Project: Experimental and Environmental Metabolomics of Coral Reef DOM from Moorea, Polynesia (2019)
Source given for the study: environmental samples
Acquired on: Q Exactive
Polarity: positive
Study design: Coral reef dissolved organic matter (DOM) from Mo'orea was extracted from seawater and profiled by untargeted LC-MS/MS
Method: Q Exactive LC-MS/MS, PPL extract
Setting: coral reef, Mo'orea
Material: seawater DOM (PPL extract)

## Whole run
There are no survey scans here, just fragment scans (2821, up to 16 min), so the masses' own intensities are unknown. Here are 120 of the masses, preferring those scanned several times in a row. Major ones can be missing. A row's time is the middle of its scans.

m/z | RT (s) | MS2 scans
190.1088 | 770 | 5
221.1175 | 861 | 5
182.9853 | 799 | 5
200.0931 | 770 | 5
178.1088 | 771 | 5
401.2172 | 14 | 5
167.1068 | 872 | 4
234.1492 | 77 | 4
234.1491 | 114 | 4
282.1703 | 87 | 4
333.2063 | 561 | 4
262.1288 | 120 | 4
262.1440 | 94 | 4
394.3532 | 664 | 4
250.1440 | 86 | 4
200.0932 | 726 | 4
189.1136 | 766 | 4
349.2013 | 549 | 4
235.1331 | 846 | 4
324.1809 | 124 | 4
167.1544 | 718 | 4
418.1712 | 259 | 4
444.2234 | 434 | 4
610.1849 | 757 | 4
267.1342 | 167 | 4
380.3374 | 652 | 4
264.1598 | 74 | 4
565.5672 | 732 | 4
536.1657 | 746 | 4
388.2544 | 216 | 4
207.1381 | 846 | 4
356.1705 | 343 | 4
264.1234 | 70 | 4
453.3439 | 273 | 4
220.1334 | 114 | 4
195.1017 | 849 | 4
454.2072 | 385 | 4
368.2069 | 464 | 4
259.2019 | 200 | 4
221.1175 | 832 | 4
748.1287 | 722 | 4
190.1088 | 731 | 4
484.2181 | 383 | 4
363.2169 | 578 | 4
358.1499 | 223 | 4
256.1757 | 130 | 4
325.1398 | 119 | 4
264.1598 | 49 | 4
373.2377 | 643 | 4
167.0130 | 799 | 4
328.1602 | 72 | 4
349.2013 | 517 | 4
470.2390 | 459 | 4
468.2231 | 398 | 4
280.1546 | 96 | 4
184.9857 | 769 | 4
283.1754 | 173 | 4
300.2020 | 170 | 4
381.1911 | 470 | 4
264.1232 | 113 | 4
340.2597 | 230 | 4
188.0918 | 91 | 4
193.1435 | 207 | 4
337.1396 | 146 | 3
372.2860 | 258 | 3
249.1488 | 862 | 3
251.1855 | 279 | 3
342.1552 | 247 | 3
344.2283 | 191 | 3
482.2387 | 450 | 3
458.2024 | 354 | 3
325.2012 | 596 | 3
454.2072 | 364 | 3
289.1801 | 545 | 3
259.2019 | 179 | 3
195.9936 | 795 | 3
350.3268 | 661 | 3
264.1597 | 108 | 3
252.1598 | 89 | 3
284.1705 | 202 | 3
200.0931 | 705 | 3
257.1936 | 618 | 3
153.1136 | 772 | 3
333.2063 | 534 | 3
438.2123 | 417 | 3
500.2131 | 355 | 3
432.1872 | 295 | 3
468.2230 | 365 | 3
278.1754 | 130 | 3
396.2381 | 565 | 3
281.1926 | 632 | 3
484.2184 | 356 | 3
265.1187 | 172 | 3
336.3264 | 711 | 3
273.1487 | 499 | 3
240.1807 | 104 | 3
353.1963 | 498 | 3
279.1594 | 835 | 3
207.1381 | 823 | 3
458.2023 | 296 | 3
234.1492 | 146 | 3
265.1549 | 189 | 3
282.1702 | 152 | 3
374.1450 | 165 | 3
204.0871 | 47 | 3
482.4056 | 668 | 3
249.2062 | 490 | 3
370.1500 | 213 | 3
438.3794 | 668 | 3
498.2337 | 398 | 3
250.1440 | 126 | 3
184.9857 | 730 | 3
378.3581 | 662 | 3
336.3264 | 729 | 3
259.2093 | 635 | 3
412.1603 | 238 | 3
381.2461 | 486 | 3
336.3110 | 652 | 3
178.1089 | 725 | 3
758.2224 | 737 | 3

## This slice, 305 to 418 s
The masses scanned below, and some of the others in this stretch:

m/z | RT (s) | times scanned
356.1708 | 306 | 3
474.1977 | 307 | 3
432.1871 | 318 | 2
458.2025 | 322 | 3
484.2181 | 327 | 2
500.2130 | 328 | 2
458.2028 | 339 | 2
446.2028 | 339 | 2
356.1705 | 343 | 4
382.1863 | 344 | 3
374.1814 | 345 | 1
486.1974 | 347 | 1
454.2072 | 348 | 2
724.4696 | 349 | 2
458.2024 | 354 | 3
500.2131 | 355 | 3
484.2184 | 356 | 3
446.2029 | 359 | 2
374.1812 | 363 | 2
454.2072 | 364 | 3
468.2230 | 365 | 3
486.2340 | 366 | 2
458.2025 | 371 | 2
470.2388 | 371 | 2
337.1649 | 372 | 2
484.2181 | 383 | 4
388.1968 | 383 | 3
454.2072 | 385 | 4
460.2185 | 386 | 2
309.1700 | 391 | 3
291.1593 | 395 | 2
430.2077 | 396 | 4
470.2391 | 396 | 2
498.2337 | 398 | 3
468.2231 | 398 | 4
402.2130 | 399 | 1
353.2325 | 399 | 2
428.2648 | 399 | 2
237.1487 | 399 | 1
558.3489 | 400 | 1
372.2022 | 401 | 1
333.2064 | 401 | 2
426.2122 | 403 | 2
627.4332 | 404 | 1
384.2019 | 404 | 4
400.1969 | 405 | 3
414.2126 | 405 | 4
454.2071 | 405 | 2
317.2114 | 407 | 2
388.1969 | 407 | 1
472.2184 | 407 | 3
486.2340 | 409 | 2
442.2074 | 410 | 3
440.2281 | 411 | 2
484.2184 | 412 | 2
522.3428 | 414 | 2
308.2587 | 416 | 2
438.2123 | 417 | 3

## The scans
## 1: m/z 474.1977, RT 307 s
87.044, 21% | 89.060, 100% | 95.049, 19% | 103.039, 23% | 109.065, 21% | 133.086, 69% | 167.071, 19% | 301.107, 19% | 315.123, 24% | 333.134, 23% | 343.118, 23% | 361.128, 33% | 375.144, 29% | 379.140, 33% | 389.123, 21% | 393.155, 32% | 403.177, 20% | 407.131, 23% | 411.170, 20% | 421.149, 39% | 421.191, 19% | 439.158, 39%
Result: C21H32NO11+; most likely C21H28O11 as [M+NH4]+. No structure assigned. (p = 0.95).
Fragment ions:
87.044: C4H7O2+
89.060: C4H9O2+
95.049: C6H7O+
103.039: C4H7O3+
109.065: C7H9O+
133.086: C6H13O3+
167.071: C9H11O3+
315.123: C18H19O5+
333.134: C18H21O6+
343.118: C19H19O6+
361.128: C19H21O7+
375.144: C20H23O7+
379.140: C19H23O8+
389.123: C20H21O8+
393.155: C20H25O8+
421.149: C21H25O9+ (2 H2O + NH3 lost)

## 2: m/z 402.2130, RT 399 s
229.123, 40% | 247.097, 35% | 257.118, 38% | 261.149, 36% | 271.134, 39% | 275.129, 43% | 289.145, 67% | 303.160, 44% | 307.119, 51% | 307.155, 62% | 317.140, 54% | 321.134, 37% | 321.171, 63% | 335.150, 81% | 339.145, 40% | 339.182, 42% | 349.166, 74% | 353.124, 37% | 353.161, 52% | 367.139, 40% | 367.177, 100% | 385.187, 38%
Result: C19H32NO8+; most likely C19H28O8 as [M+NH4]+. No structure assigned. (p = 0.98).
Fragment ions:
257.118: C16H17O3+
261.149: C16H21O3+
271.134: C17H19O3+
275.129: C16H19O4+
289.145: C17H21O4+
303.160: C18H23O4+
307.119: C16H19O6+
307.155: C17H23O5+
317.140: C18H21O5+
321.134: C17H21O6+
321.171: C18H25O5+
335.150: C18H23O6+
339.145: C17H23O7+
349.166: C19H25O6+ (2 H2O + NH3 lost)
353.161: C18H25O7+
367.177: C19H27O7+ (H2O + NH3 lost)
385.187: C19H29O8+ (NH3 lost)

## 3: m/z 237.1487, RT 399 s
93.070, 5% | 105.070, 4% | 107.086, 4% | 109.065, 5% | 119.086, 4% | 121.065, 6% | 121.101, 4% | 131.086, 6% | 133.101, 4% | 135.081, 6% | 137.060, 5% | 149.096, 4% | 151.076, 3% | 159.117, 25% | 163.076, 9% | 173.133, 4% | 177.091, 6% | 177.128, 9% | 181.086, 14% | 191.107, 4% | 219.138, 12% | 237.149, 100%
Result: C14H21O3+; most likely C14H20O3 as [M+H]+. No structure assigned. (p = 0.90).
Fragment ions:
93.070: C7H9+
105.070: C8H9+
107.086: C8H11+
109.065: C7H9O+
119.086: C9H11+
121.065: C8H9O+
121.101: C9H13+
131.086: C10H11+
133.101: C10H13+
135.081: C9H11O+
137.060: C8H9O2+
149.096: C10H13O+ (C4H8O2 lost)
151.076: C9H11O2+ (C5H10O lost)
159.117: C12H15+ (C2H6O3 lost)
163.076: C10H11O2+ (C4H10O lost)
173.133: C13H17+ (CH2O2 + H2O lost)
177.091: C11H13O2+ (C3H8O lost)
177.128: C12H17O+ (C2H4O2 lost)
181.086: C10H13O3+ (C4H8 lost)
191.107: C12H15O2+ (C2H6O lost)
219.138: C14H19O2+ (H2O lost)
237.149: C14H21O3+ precursor

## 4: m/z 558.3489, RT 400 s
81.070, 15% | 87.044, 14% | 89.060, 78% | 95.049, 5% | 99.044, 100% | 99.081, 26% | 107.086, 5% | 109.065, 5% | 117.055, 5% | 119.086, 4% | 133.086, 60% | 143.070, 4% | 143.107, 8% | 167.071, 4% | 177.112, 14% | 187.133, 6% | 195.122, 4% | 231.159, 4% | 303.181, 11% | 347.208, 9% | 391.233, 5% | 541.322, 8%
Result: C25H52NO12+; most likely C25H48O12 as [M+NH4]+. No structure assigned. (p = 0.97).
Fragment ions:
81.070: C6H9+
87.044: C4H7O2+
89.060: C4H9O2+
95.049: C6H7O+
99.044: C5H7O2+
99.081: C6H11O+
107.086: C8H11+
109.065: C7H9O+
117.055: C5H9O3+
119.086: C9H11+
133.086: C6H13O3+
143.070: C7H11O3+
143.107: C8H15O2+
167.071: C9H11O3+
177.112: C8H17O4+
187.133: C10H19O3+
195.122: C8H19O5+
303.181: C15H27O6+
541.322: C25H49O12+ (NH3 lost)

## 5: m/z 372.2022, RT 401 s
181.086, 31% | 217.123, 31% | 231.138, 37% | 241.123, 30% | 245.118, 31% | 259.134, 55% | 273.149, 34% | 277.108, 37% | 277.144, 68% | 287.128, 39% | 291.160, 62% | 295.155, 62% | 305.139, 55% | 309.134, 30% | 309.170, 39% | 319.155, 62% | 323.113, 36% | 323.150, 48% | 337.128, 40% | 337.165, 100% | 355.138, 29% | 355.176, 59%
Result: C18H30NO7+; most likely C18H26O7 as [M+NH4]+. No structure assigned. (p = 0.99).
Fragment ions:
181.086: C10H13O3+
231.138: C15H19O2+
241.123: C16H17O2+
245.118: C15H17O3+
259.134: C16H19O3+
273.149: C17H21O3+
277.108: C15H17O5+
277.144: C16H21O4+
287.128: C17H19O4+
291.160: C17H23O4+
295.155: C16H23O5+ (C2H7NO2 lost)
305.139: C17H21O5+
309.134: C16H21O6+
309.170: C17H25O5+ (CH5NO2 lost)
319.155: C18H23O5+ (2 H2O + NH3 lost)
323.150: C17H23O6+
337.165: C18H25O6+ (H2O + NH3 lost)
355.176: C18H27O7+ (NH3 lost)

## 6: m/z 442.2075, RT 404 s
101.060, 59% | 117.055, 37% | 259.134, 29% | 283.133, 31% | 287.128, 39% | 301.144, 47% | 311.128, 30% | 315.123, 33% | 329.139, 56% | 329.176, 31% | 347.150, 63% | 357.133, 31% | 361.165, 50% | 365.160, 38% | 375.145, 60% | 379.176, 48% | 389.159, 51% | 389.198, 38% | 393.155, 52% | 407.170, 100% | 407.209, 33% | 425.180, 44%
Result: C21H32NO9+; most likely C21H28O9 as [M+NH4]+. No structure assigned. (p = 0.94).
Fragment ions:
101.060: C5H9O2+
117.055: C5H9O3+
259.134: C16H19O3+
283.133: C18H19O3+
301.144: C18H21O4+
311.128: C19H19O4+
315.123: C18H19O5+
329.139: C19H21O5+
329.176: C20H25O4+
347.150: C19H23O6+
357.133: C20H21O6+
361.165: C20H25O6+
365.160: C19H25O7+ (C2H7NO2 lost)
375.145: C20H23O7+
379.176: C20H27O7+ (CH5NO2 lost)
389.159: C21H25O7+ (2 H2O + NH3 lost)
393.155: C20H25O8+
407.170: C21H27O8+ (H2O + NH3 lost)
425.180: C21H29O9+ (NH3 lost)

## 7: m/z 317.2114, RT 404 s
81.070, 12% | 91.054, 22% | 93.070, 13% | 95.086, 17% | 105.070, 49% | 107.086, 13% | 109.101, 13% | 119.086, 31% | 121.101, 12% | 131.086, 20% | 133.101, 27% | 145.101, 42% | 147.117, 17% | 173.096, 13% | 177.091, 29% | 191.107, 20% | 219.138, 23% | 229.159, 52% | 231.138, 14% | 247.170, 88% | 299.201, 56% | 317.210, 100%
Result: Composition C20H29O3+; not identified further. (p = 1.00).
Fragment ions:
81.070: C6H9+
91.054: C7H7+
93.070: C7H9+
95.086: C7H11+
105.070: C8H9+
107.086: C8H11+
109.101: C8H13+
119.086: C9H11+
121.101: C9H13+
131.086: C10H11+
133.101: C10H13+
145.101: C11H13+
147.117: C11H15+
173.096: C12H13O+
177.091: C11H13O2+
191.107: C12H15O2+
219.138: C14H19O2+ (C6H10O lost)
229.159: C16H21O+ (C4H8O2 lost)
231.138: C15H19O2+ (C5H10O lost)
247.170: C16H23O2+ (C4H6O lost)
299.201: C20H27O2+ (H2O lost)
317.210: C20H29O3+ precursor

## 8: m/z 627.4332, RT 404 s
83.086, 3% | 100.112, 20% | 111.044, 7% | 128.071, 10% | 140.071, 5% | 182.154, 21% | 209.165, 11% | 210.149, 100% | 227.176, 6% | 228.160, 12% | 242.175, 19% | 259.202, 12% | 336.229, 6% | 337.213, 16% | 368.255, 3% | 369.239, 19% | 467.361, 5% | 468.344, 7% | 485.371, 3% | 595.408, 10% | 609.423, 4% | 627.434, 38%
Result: C32H59N4O8+; most likely C32H58N4O8 as [M+H]+. No structure assigned. (p = 0.99). Likely class: Fatty Acyls.
Fragment ions:
100.112: C6H14N+
111.044: C6H7O2+
128.071: C6H10NO2+
140.071: C7H10NO2+
182.154: C11H20NO+
209.165: C12H21N2O+
210.149: C12H20NO2+
227.176: C12H23N2O2+
228.160: C12H22NO3+
242.175: C13H24NO3+
259.202: C13H27N2O3+
336.229: C18H30N3O3+
337.213: C18H29N2O4+
369.239: C19H33N2O5+
467.361: C25H47N4O4+
468.344: C25H46N3O5+
595.408: C31H55N4O7+ (CH4O lost)
627.434: C32H59N4O8+ precursor

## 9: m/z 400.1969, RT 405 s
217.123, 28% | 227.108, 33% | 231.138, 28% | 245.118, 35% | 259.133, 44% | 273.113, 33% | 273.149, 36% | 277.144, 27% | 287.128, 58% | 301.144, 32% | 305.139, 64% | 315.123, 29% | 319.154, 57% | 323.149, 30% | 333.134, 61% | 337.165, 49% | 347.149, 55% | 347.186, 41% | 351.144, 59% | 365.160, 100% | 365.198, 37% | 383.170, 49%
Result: C19H30NO8+; most likely C19H26O8 as [M+NH4]+. No structure assigned. (p = 0.98).
Fragment ions:
217.123: C14H17O2+
231.138: C15H19O2+
259.133: C16H19O3+
273.113: C16H17O4+
273.149: C17H21O3+
277.144: C16H21O4+
287.128: C17H19O4+
301.144: C18H21O4+
305.139: C17H21O5+
315.123: C18H19O5+
319.154: C18H23O5+
323.149: C17H23O6+ (C2H7NO2 lost)
333.134: C18H21O6+
337.165: C18H25O6+ (CH5NO2 lost)
347.149: C19H23O6+ (2 H2O + NH3 lost)
351.144: C18H23O7+
365.160: C19H25O7+ (H2O + NH3 lost)
383.170: C19H27O8+ (NH3 lost)

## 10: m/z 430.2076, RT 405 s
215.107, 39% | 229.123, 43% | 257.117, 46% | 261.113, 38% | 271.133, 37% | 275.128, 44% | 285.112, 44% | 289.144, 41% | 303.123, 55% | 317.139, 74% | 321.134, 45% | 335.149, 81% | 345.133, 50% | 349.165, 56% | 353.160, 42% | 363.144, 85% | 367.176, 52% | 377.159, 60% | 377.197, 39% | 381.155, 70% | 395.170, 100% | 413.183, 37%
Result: C20H32NO9+; most likely C20H28O9 as [M+NH4]+. No structure assigned. (p = 0.96).
Fragment ions:
215.107: C14H15O2+
229.123: C15H17O2+
271.133: C17H19O3+
285.112: C17H17O4+
289.144: C17H21O4+
303.123: C17H19O5+
317.139: C18H21O5+
321.134: C17H21O6+
335.149: C18H23O6+
345.133: C19H21O6+
349.165: C19H25O6+
353.160: C18H25O7+ (C2H7NO2 lost)
363.144: C19H23O7+
367.176: C19H27O7+ (CH5NO2 lost)
377.159: C20H25O7+ (2 H2O + NH3 lost)
381.155: C19H25O8+
395.170: C20H27O8+ (H2O + NH3 lost)
413.183: C20H29O9+ (NH3 lost)

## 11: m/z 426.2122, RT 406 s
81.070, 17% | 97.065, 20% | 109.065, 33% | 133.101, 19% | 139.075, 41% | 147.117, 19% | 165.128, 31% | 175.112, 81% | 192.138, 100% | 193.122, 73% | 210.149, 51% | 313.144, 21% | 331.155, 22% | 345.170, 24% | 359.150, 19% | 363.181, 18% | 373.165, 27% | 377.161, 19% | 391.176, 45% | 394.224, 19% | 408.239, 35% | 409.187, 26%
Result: Composition C21H32NO8+; not identified further. (p = 0.99).
Fragment ions:
81.070: C6H9+
97.065: C6H9O+
109.065: C7H9O+
133.101: C10H13+
139.075: C8H11O2+
147.117: C11H15+
165.128: C11H17O+
175.112: C12H15O+
192.138: C12H18NO+
193.122: C12H17O2+
210.149: C12H20NO2+
313.144: C19H21O4+
331.155: C19H23O5+
345.170: C20H25O5+
359.150: C20H23O6+
363.181: C20H27O6+ (CH5NO2 lost)
373.165: C21H25O6+ (2 H2O + NH3 lost)
377.161: C20H25O7+
391.176: C21H27O7+ (H2O + NH3 lost)
409.187: C21H29O8+ (NH3 lost)

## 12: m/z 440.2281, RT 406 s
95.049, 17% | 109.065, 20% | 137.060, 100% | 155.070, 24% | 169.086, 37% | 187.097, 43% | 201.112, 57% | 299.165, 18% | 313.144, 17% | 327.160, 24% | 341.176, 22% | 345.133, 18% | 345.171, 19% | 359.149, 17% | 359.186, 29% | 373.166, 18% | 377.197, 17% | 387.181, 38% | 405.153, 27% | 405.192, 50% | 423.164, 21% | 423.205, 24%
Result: C22H34NO8+; most likely C22H30O8 as [M+NH4]+. No structure assigned. (p = 0.98).
Fragment ions:
95.049: C6H7O+
109.065: C7H9O+
137.060: C8H9O2+
155.070: C8H11O3+
169.086: C9H13O3+
187.097: C9H15O4+
201.112: C10H17O4+
299.165: C19H23O3+
313.144: C19H21O4+
327.160: C20H23O4+
341.176: C21H25O4+
345.133: C19H21O6+
345.171: C20H25O5+
359.149: C20H23O6+
359.186: C21H27O5+
373.166: C21H25O6+
377.197: C21H29O6+ (CH5NO2 lost)
387.181: C22H27O6+ (2 H2O + NH3 lost)
405.192: C22H29O7+ (H2O + NH3 lost)

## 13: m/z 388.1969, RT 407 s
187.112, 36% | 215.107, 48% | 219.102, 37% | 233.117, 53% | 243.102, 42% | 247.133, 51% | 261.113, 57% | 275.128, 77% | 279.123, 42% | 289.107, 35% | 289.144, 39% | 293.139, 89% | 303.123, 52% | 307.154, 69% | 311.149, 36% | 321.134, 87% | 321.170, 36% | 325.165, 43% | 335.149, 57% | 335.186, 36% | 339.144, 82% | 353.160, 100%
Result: C18H30NO8+; most likely C18H26O8 as [M+NH4]+. No structure assigned. (p = 0.99).
Fragment ions:
187.112: C13H15O+
243.102: C15H15O3+
247.133: C15H19O3+
261.113: C15H17O4+
275.128: C16H19O4+
279.123: C15H19O5+
289.107: C16H17O5+
289.144: C17H21O4+
293.139: C16H21O5+
303.123: C17H19O5+
307.154: C17H23O5+
311.149: C16H23O6+ (C2H7NO2 lost)
321.134: C17H21O6+
325.165: C17H25O6+ (CH5NO2 lost)
335.149: C18H23O6+ (2 H2O + NH3 lost)
339.144: C17H23O7+
353.160: C18H25O7+ (H2O + NH3 lost)

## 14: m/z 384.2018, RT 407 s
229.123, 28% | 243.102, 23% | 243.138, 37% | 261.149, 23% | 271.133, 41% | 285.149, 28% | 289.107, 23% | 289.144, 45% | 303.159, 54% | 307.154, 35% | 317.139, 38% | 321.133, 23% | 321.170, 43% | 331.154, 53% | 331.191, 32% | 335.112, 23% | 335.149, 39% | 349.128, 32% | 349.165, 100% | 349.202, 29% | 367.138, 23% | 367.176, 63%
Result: C19H30NO7+; most likely C19H26O7 as [M+NH4]+. No structure assigned. (p = 0.98).
Fragment ions:
243.138: C16H19O2+
261.149: C16H21O3+
271.133: C17H19O3+
285.149: C18H21O3+
289.107: C16H17O5+
289.144: C17H21O4+
303.159: C18H23O4+
307.154: C17H23O5+ (C2H7NO2 lost)
317.139: C18H21O5+
321.133: C17H21O6+
321.170: C18H25O5+ (CH5NO2 lost)
331.154: C19H23O5+ (2 H2O + NH3 lost)
335.149: C18H23O6+
349.165: C19H25O6+ (H2O + NH3 lost)
367.176: C19H27O7+ (NH3 lost)

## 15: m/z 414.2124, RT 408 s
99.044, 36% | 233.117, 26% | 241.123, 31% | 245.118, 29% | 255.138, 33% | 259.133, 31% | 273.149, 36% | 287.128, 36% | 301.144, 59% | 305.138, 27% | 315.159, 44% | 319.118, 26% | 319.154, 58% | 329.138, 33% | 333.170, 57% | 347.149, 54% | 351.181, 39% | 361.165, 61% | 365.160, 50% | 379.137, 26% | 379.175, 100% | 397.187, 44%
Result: C20H32NO8+; most likely C20H28O8 as [M+NH4]+. No structure assigned. (p = 0.96).
Fragment ions:
99.044: C5H7O2+
233.117: C14H17O3+
255.138: C17H19O2+
273.149: C17H21O3+
287.128: C17H19O4+
301.144: C18H21O4+
305.138: C17H21O5+
315.159: C19H23O4+
319.118: C17H19O6+
319.154: C18H23O5+
329.138: C19H21O5+
333.170: C19H25O5+
347.149: C19H23O6+
351.181: C19H27O6+ (CH5NO2 lost)
361.165: C20H25O6+ (2 H2O + NH3 lost)
365.160: C19H25O7+
379.175: C20H27O7+ (H2O + NH3 lost)
397.187: C20H29O8+ (NH3 lost)

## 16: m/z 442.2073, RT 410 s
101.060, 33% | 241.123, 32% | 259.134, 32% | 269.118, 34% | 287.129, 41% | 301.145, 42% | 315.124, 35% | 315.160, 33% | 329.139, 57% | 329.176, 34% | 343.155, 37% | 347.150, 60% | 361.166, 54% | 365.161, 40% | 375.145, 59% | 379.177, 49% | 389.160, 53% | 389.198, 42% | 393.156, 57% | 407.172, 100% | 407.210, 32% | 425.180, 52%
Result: C21H32NO9+; most likely C21H28O9 as [M+NH4]+. No structure assigned. (p = 0.97).
Fragment ions:
101.060: C5H9O2+
241.123: C16H17O2+
259.134: C16H19O3+
301.145: C18H21O4+
315.124: C18H19O5+
315.160: C19H23O4+
329.139: C19H21O5+
329.176: C20H25O4+
343.155: C20H23O5+
347.150: C19H23O6+
361.166: C20H25O6+
365.161: C19H25O7+ (C2H7NO2 lost)
375.145: C20H23O7+
379.177: C20H27O7+ (CH5NO2 lost)
389.160: C21H25O7+ (2 H2O + NH3 lost)
393.156: C20H25O8+
407.172: C21H27O8+ (H2O + NH3 lost)
425.180: C21H29O9+ (NH3 lost)

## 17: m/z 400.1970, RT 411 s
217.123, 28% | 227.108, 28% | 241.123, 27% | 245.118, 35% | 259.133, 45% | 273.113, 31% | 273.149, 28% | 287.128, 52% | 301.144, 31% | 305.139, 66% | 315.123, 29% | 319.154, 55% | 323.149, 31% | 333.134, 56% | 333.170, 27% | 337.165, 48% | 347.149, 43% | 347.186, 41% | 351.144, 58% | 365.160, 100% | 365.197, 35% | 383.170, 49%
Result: C19H30NO8+; most likely C19H26O8 as [M+NH4]+. No structure assigned. (p = 0.99).
Fragment ions:
217.123: C14H17O2+
241.123: C16H17O2+
259.133: C16H19O3+
273.113: C16H17O4+
273.149: C17H21O3+
287.128: C17H19O4+
301.144: C18H21O4+
305.139: C17H21O5+
315.123: C18H19O5+
319.154: C18H23O5+
323.149: C17H23O6+ (C2H7NO2 lost)
333.134: C18H21O6+
337.165: C18H25O6+ (CH5NO2 lost)
347.149: C19H23O6+ (2 H2O + NH3 lost)
351.144: C18H23O7+
365.160: C19H25O7+ (H2O + NH3 lost)
383.170: C19H27O8+ (NH3 lost)

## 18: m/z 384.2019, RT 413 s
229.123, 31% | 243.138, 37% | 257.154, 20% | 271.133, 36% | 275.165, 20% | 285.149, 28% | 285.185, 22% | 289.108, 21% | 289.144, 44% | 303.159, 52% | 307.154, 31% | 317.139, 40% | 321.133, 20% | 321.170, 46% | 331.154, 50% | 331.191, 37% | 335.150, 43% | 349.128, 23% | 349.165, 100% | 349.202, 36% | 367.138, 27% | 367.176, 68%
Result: C19H30NO7+; most likely C19H26O7 as [M+NH4]+. No structure assigned. (p = 0.97).
Fragment ions:
243.138: C16H19O2+
257.154: C17H21O2+
271.133: C17H19O3+
275.165: C17H23O3+
285.149: C18H21O3+
289.108: C16H17O5+
289.144: C17H21O4+
303.159: C18H23O4+
307.154: C17H23O5+ (C2H7NO2 lost)
317.139: C18H21O5+
321.133: C17H21O6+
321.170: C18H25O5+ (CH5NO2 lost)
331.154: C19H23O5+ (2 H2O + NH3 lost)
335.150: C18H23O6+
349.165: C19H25O6+ (H2O + NH3 lost)
367.176: C19H27O7+ (NH3 lost)

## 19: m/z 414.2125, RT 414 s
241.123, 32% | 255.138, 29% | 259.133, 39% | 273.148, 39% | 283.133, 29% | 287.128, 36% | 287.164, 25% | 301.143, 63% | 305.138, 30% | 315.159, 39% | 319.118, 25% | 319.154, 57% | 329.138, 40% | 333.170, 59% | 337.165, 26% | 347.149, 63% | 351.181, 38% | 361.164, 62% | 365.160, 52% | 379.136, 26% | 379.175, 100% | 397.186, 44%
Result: C20H32NO8+; most likely C20H28O8 as [M+NH4]+. No structure assigned. (p = 0.97).
Fragment ions:
255.138: C17H19O2+
273.148: C17H21O3+
283.133: C18H19O3+
287.128: C17H19O4+
287.164: C18H23O3+
301.143: C18H21O4+
305.138: C17H21O5+
315.159: C19H23O4+
319.118: C17H19O6+
319.154: C18H23O5+
329.138: C19H21O5+
333.170: C19H25O5+
337.165: C18H25O6+ (C2H7NO2 lost)
347.149: C19H23O6+
351.181: C19H27O6+ (CH5NO2 lost)
361.164: C20H25O6+ (2 H2O + NH3 lost)
365.160: C19H25O7+
379.175: C20H27O7+ (H2O + NH3 lost)
397.186: C20H29O8+ (NH3 lost)

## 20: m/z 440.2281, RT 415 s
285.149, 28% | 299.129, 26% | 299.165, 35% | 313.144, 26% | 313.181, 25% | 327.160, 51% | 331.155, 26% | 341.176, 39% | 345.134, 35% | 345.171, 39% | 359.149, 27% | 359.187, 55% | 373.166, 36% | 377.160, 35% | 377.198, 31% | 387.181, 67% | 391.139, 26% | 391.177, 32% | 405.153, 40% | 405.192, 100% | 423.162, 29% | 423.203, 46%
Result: C22H34NO8+; most likely C22H30O8 as [M+NH4]+. No structure assigned. (p = 0.97).
Fragment ions:
299.165: C19H23O3+
313.144: C19H21O4+
313.181: C20H25O3+
327.160: C20H23O4+
331.155: C19H23O5+
341.176: C21H25O4+
345.134: C19H21O6+
345.171: C20H25O5+
359.149: C20H23O6+
359.187: C21H27O5+
373.166: C21H25O6+
377.160: C20H25O7+
387.181: C22H27O6+ (2 H2O + NH3 lost)
391.177: C21H27O7+
405.192: C22H29O7+ (H2O + NH3 lost)

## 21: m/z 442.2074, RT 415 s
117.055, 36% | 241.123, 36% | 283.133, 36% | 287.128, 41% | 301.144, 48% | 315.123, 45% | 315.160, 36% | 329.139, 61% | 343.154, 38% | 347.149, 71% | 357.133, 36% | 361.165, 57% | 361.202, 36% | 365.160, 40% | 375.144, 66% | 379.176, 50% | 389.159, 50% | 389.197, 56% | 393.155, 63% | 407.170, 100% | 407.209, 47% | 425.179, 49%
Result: C21H32NO9+; most likely C21H28O9 as [M+NH4]+. No structure assigned. (p = 0.94).
Fragment ions:
117.055: C5H9O3+
241.123: C16H17O2+
283.133: C18H19O3+
301.144: C18H21O4+
315.123: C18H19O5+
315.160: C19H23O4+
329.139: C19H21O5+
343.154: C20H23O5+
347.149: C19H23O6+
357.133: C20H21O6+
361.165: C20H25O6+
365.160: C19H25O7+ (C2H7NO2 lost)
375.144: C20H23O7+
379.176: C20H27O7+ (CH5NO2 lost)
389.159: C21H25O7+ (2 H2O + NH3 lost)
393.155: C20H25O8+
407.170: C21H27O8+ (H2O + NH3 lost)

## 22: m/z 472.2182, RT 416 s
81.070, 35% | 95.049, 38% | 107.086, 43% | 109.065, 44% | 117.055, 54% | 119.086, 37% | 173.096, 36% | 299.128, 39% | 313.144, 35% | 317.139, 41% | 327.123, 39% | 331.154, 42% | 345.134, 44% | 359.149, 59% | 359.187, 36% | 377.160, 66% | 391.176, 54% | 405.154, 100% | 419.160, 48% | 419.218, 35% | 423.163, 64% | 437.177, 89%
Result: C22H34NO10+; most likely C22H30O10 as [M+NH4]+. No structure assigned. (p = 0.95).
Fragment ions:
81.070: C6H9+
95.049: C6H7O+
107.086: C8H11+
109.065: C7H9O+
117.055: C5H9O3+
119.086: C9H11+
173.096: C12H13O+
313.144: C19H21O4+
327.123: C19H19O5+
331.154: C19H23O5+
345.134: C19H21O6+
359.149: C20H23O6+
359.187: C21H27O5+
377.160: C20H25O7+
391.176: C21H27O7+
405.154: C21H25O8+

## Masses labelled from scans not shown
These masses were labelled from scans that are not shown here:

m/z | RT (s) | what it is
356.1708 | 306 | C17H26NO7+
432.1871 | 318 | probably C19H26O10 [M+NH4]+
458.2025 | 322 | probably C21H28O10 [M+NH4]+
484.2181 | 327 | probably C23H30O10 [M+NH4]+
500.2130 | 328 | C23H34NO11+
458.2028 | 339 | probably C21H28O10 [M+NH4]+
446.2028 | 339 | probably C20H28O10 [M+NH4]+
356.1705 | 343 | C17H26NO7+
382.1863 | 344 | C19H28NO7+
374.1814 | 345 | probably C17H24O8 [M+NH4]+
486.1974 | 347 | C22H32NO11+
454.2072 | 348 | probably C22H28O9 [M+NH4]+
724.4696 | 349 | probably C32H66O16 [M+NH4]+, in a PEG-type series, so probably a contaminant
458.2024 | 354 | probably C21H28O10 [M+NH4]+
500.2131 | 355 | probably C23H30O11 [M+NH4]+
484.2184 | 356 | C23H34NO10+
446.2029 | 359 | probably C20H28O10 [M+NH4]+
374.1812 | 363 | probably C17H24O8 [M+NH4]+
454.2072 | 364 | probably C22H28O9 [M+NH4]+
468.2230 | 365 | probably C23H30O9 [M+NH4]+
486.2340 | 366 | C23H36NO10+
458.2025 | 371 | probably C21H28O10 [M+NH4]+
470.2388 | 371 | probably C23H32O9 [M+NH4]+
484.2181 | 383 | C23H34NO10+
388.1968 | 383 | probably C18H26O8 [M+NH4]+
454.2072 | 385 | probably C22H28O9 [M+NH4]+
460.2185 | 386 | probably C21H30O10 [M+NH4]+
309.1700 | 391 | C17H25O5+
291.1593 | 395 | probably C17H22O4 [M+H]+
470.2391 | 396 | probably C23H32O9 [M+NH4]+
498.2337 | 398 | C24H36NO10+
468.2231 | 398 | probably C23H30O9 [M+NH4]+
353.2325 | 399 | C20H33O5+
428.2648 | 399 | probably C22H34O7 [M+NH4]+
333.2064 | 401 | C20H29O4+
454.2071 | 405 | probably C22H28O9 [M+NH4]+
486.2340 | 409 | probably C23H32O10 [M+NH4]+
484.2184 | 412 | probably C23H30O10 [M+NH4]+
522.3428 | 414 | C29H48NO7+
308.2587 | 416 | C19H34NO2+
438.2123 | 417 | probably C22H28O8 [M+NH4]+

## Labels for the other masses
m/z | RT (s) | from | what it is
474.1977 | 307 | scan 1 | probably C21H28O11 [M+NH4]+
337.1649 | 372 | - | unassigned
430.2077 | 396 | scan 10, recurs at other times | probably C20H28O9 [M+NH4]+ (perhaps background, or a peak's tail)
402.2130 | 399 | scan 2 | probably C19H28O8 [M+NH4]+
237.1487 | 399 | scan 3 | probably C14H20O3 [M+H]+
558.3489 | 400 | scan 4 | probably C25H48O12 [M+NH4]+
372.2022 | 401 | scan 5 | probably C18H26O7 [M+NH4]+
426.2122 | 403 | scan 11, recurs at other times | C21H32NO8+ (perhaps background, or a peak's tail)
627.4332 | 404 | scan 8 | probably C32H58N4O8 [M+H]+
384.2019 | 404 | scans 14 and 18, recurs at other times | probably C19H26O7 [M+NH4]+ (perhaps background, or a peak's tail)
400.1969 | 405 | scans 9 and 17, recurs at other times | probably C19H26O8 [M+NH4]+ (perhaps background, or a peak's tail)
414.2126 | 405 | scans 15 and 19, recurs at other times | probably C20H28O8 [M+NH4]+ (perhaps background, or a peak's tail)
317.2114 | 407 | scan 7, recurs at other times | C20H29O3+ (perhaps background, or a peak's tail)
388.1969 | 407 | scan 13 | probably C18H26O8 [M+NH4]+
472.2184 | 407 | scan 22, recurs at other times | probably C22H30O10 [M+NH4]+ (perhaps background, or a peak's tail)
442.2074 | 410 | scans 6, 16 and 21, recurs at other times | probably C21H28O9 [M+NH4]+ (perhaps background, or a peak's tail)
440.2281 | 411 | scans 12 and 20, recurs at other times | probably C22H30O8 [M+NH4]+ (perhaps background, or a peak's tail)